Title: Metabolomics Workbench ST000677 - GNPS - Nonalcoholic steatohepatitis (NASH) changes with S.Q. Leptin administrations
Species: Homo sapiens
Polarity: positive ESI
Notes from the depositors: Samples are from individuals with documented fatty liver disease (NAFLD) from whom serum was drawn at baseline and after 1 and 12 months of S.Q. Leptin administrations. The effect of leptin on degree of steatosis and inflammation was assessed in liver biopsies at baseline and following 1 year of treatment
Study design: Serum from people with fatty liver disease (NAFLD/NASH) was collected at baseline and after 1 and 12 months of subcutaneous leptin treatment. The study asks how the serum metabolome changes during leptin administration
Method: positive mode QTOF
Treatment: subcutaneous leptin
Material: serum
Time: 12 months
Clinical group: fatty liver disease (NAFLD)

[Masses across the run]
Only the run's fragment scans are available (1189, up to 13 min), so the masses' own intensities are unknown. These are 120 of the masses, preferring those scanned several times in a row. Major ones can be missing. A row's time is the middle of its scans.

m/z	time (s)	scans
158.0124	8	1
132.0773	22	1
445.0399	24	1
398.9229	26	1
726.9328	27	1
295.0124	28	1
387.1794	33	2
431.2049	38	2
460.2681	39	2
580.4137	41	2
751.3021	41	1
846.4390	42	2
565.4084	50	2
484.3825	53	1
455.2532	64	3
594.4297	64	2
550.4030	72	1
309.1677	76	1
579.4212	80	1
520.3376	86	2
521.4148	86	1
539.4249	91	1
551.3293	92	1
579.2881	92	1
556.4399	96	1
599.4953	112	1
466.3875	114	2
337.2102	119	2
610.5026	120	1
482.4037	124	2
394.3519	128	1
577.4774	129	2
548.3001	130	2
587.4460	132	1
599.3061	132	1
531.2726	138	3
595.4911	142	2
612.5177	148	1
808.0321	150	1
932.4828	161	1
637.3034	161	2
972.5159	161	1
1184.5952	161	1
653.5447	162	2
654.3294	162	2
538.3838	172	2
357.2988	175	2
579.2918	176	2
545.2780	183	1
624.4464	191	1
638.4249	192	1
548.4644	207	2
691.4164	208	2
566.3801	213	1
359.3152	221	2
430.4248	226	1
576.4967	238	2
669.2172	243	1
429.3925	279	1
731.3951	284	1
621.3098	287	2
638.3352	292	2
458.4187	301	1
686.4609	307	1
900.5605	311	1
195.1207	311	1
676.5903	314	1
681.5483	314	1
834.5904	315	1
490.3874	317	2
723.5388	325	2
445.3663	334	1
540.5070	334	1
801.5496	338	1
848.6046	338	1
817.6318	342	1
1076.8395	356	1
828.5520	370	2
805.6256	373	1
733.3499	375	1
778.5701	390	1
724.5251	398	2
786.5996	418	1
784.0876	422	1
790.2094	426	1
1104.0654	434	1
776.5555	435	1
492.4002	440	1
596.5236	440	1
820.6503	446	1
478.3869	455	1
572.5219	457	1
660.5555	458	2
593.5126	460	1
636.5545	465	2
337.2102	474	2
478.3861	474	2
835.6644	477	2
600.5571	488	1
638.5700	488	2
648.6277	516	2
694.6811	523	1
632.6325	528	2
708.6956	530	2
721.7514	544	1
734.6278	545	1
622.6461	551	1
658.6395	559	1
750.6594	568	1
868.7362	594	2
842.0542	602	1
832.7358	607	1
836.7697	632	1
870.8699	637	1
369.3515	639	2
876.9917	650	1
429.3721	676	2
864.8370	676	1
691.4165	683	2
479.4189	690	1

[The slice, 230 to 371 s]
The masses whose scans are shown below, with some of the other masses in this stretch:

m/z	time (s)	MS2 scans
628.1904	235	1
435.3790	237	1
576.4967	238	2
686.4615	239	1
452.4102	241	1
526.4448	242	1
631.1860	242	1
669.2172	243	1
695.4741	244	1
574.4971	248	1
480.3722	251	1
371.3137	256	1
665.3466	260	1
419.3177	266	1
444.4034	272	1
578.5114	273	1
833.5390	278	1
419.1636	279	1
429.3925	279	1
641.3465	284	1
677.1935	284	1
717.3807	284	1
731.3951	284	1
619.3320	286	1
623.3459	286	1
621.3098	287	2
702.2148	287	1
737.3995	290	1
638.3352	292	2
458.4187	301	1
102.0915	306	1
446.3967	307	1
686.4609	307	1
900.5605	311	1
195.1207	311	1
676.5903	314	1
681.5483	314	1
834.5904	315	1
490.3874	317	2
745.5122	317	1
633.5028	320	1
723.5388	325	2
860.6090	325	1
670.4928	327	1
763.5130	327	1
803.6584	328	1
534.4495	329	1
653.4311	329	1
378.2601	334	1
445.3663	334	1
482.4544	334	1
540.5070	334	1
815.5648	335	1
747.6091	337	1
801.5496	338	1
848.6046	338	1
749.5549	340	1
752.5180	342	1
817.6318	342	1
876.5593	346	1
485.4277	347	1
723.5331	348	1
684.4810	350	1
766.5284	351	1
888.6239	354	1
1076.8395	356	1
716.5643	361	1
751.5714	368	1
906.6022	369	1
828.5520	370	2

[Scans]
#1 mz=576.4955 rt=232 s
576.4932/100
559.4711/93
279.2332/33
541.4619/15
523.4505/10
Losses from the precursor: NH3 to 559.4711, H2O + NH3 to 541.4619. Formula candidates: C36H66NO4+ 0.80. If right, neutral C36H62O4, [M+NH4]+. If C36H66NO4+: peaks explained: 559.4711 C36H63O4+, 541.4619 C36H61O3+, 523.4505 C36H59O2+, 279.2332 C18H31O2+. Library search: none.

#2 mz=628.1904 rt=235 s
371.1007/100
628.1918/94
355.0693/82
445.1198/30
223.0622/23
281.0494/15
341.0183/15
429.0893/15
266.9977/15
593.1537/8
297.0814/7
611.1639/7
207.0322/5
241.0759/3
Formula: undetermined. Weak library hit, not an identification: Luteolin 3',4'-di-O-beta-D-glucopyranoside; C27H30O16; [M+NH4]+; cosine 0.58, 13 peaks.

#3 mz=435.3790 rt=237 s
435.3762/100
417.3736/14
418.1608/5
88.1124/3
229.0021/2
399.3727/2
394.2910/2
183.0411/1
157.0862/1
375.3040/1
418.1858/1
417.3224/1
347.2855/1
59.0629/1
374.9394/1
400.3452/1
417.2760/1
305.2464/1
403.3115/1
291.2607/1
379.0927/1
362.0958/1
Small ions: 157.0862 C8H13O3+, 88.1124 C5H14N+. Formula: undetermined. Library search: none.

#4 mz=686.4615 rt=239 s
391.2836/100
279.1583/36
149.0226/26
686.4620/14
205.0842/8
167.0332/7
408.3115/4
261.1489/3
Ion formula probably C40H64NO8+. Another ion of the same compound would help confirm this. Confidence 0.76.
Assigned peaks:
  149.0226 C8H5O3+
  167.0332 C8H7O4+
  279.1583 C16H23O4+
  391.2836 C24H39O4+
  686.4620 precursor

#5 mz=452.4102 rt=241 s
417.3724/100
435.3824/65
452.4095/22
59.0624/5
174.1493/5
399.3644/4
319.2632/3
C28H54NO3+; most likely C28H50O3 as [M+NH4]+. No structure assigned. Confidence 0.76.
Assigned peaks:
  174.1493 C9H20NO2+
  399.3644 C28H47O+ (2 H2O + NH3 lost)
  417.3724 C28H49O2+ (H2O + NH3 lost)
  435.3824 C28H51O3+ (NH3 lost)
  452.4095 precursor
Candidates for C28H50O3 [M+NH4]+, with the chance of each:
  15-(5-nonylfuran-2-yl)pentadecanoic acid, CCCCCCCCCc1ccc(CCCCCCCCCCCCCCC(=O)O)o1: 0.40
  other: 0.60

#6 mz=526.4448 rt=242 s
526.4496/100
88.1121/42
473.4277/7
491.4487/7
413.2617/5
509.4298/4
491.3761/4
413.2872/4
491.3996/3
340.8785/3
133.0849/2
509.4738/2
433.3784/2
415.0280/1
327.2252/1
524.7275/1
Small ions: 88.1121 C5H14N+. Formula candidates: C31H60NO5+ 0.12. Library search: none.

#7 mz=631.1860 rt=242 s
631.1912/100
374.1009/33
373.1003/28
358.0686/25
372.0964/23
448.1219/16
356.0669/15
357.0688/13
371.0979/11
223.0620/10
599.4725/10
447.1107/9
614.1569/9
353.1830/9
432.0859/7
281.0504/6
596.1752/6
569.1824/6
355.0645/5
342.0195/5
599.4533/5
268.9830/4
Formula candidates: C28H31N4O13+ 0.15. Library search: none.

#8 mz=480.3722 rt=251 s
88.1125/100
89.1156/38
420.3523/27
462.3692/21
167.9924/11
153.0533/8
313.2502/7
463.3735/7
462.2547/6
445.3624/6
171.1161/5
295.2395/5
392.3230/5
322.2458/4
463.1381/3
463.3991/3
Losses from the precursor: C2H4O2 to 420.3523. Small ions: 171.1161 C13H15+, 88.1125 C5H14N+. Formula: undetermined. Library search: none.

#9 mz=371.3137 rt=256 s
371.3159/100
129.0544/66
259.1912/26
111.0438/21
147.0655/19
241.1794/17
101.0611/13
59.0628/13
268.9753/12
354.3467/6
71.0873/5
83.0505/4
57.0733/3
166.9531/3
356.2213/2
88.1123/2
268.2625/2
Ion formula probably C22H43O4+. A better scan would help confirm this. Confidence 0.57.
Assigned peaks:
  111.0438 C6H7O2+
  129.0544 C6H9O3+
  147.0655 C6H11O4+
  241.1794 C14H25O3+
  259.1912 C14H27O4+
  371.3159 precursor
Candidates for C22H42O4 [M+H]+, with the chance of each:
  Di(2-ethylhexyl) adipate, CCCCC(CC)COC(=O)CCCCC(=O)OCC(CC)CCCC: 0.21
  Dioctyl adipate, CCCCCCCCOC(=O)CCCCC(=O)OCCCCCCCC: 0.07
  other: 0.72

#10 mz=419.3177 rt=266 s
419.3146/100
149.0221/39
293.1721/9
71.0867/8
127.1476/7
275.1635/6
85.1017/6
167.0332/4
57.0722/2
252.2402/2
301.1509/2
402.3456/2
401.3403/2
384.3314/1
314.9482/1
Small ions: 127.1476 C9H19+, 85.1017 C6H13+. Formula candidates: C23H47O4S+ 0.13. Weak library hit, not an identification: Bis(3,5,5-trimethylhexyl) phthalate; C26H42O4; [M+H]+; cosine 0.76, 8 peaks.

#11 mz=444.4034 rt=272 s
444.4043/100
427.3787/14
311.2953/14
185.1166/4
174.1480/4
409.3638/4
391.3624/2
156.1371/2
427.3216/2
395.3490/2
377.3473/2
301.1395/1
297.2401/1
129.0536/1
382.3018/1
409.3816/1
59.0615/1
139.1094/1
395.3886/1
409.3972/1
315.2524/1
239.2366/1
Ion formula probably C26H54NO4+. Confidence 0.89.
Assigned peaks:
  129.0536 C6H9O3+
  156.1371 C9H18NO+
  174.1480 C9H20NO2+
  185.1166 C10H17O3+
  239.2366 C16H31O+
  311.2953 C20H39O2+
  315.2524 C18H35O4+
  395.3490 C25H47O3+
  427.3787 C26H51O4+ (NH3 lost)
  444.4043 precursor

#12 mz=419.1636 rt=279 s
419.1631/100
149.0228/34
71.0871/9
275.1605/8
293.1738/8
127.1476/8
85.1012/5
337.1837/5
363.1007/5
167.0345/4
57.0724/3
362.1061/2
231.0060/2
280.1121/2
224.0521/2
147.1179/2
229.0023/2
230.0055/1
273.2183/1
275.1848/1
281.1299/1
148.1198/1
Losses from the precursor: C4H8 to 363.1007. Small ions: 127.1476 C9H19+, 85.1012 C6H13+. Formula: undetermined. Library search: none.

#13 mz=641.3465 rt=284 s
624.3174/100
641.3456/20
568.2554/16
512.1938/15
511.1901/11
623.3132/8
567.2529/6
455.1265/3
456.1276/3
Formula candidates: C41H45N4O3+ 0.25. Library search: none.

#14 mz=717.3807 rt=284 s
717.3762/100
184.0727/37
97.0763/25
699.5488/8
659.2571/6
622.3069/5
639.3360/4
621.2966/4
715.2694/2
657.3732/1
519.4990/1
Losses from the precursor: C6H6 to 639.3360. Small ions: 97.0763 C5H9N2+. Formula: undetermined. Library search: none.

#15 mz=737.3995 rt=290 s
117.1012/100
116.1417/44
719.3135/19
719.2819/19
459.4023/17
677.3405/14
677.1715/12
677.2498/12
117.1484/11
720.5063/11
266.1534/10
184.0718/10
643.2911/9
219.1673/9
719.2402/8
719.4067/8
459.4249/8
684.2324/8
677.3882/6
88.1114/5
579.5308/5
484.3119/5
Small ions: 117.1012 C5H13N2O+, 88.1114 C5H14N+. Formula: undetermined. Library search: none.

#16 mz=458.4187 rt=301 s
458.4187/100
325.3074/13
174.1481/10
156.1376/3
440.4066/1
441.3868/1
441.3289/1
C27H56NO4+; most likely C27H55NO4 as [M+H]+. No structure assigned. Confidence 0.94. Class: Fatty Acyls.
Assigned peaks:
  156.1376 C9H18NO+
  174.1481 C9H20NO2+
  440.4066 C27H54NO3+ (H2O lost)
  458.4187 precursor
Candidates for C27H55NO4 [M+H]+, with the chance of each:
  CCCCCCCCCCCCCCCCCC(=O)OC(C)CN(CC(C)O)CC(C)O (in silico): 0.10
  other: 0.90

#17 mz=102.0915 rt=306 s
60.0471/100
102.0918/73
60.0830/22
Ion formula probably C5H12NO+.

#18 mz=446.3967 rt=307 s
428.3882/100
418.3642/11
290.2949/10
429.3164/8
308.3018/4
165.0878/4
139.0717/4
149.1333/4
Losses from the precursor: H2O to 428.3882, C2H4 to 418.3642. Formula candidates: C29H52NO2+ 0.93. If right, neutral C29H51NO2, [M+H]+. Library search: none.

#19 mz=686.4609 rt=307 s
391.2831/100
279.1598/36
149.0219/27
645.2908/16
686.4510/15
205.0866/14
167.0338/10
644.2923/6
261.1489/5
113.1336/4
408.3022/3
Ion formula probably C40H64NO8+. Another ion of the same compound would help confirm this. Confidence 0.68.
Assigned peaks:
  167.0338 C8H7O4+
  205.0866 C12H13O3+
  261.1489 C16H21O3+
  279.1598 C16H23O4+
  391.2831 C24H39O4+

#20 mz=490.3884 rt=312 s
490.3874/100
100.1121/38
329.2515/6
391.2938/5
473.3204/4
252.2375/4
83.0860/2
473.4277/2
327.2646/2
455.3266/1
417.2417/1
Ion formula probably C30H52NO4+. A better scan would help confirm this. Confidence 0.73.
Assigned peaks:
  83.0860 C6H11+
  100.1121 C6H14N+
  490.3874 precursor

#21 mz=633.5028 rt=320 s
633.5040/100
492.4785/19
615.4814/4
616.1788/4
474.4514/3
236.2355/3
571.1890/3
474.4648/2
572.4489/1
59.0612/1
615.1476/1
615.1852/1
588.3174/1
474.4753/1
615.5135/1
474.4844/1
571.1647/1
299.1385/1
Small ions: 59.0612 C2H7N2+. Formula candidates: C34H69N2O8+ 0.08. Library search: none.

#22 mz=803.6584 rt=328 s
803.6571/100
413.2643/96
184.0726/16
Ion formula probably C45H92N2O7P+.

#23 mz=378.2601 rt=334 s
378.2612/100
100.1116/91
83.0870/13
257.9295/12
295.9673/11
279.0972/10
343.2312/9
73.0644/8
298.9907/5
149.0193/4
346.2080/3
Ion formula probably C22H36NO4+. A better scan would help confirm this. Confidence 0.75.
Assigned peaks:
  73.0644 C4H9O+
  100.1116 C6H14N+
  378.2612 precursor

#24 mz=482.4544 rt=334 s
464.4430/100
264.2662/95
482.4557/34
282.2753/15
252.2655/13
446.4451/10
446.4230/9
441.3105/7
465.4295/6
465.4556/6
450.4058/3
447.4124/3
Ion formula C30H60NO3+; adduct and structure open. A better scan would help confirm this.

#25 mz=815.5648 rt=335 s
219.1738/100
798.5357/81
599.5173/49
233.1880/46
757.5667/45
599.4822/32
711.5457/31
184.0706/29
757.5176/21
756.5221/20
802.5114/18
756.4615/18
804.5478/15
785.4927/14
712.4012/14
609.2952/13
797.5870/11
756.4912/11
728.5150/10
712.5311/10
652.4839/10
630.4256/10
Losses from the precursor: NH3 to 798.5357, C3H9N to 756.4912. Formula: undetermined. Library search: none.

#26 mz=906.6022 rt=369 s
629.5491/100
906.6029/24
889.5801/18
Tentatively the lipid PI 38:3 (C47H85O13P, [M+NH4]+). Confidence 0.50.
Assigned peaks:
  629.5491 C41H73O4+
  889.5801 C47H86O13P+ (NH3 lost)
  906.6029 precursor

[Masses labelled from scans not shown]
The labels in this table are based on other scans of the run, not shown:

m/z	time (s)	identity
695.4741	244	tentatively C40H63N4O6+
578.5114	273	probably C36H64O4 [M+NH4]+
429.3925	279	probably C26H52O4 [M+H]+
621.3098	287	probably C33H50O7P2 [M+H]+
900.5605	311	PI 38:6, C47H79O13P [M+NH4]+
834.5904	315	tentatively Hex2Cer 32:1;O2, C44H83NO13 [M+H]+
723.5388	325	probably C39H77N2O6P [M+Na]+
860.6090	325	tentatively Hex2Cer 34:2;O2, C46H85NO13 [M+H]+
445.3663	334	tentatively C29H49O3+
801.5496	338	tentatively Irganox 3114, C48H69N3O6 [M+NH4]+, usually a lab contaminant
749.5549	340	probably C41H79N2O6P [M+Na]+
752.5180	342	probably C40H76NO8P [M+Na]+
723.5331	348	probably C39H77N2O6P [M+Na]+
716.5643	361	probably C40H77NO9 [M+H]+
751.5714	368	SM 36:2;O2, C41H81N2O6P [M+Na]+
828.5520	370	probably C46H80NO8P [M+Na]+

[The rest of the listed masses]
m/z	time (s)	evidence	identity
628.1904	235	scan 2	unassigned
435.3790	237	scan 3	unassigned
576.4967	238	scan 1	unassigned
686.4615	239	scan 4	tentatively C40H64NO8+
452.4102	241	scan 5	probably C28H50O3 [M+NH4]+
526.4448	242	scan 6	unassigned
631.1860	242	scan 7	unassigned
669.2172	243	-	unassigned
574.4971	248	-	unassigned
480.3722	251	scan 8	unassigned
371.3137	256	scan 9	tentatively C22H43O4+
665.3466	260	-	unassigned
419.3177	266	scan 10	unassigned
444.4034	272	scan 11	tentatively C26H54NO4+
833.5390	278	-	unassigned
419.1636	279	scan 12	unassigned
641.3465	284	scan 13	unassigned
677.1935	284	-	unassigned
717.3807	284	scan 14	unassigned
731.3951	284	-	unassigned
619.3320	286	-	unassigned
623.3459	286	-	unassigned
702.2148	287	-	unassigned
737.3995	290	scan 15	unassigned
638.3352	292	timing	probably [M+NH4]+ of the molecule that gives 621.3098 (C33H50O7P2)
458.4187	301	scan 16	probably C27H55NO4 [M+H]+
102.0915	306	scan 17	tentatively C5H12NO+
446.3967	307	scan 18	unassigned
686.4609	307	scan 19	tentatively C40H64NO8+
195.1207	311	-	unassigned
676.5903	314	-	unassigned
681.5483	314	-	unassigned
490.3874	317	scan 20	tentatively C30H52NO4+
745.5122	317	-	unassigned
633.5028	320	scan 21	unassigned
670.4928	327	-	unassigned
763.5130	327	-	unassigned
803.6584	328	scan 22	tentatively C45H92N2O7P+
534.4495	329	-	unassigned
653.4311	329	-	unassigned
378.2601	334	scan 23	tentatively C22H36NO4+
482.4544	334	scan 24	probably C30H60NO3+
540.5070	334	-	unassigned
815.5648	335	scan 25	unassigned
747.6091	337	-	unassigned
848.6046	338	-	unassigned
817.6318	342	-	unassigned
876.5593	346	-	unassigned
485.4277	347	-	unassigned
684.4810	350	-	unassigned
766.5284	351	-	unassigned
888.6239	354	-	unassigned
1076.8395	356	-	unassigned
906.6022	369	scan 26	tentatively PI 38:3, C47H85O13P [M+NH4]+

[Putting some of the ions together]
- At 287 s, 2 masses probably come from one molecule, C33H50O7P2: 621.3098 [M+H]+ and 638.3352 [M+NH4]+.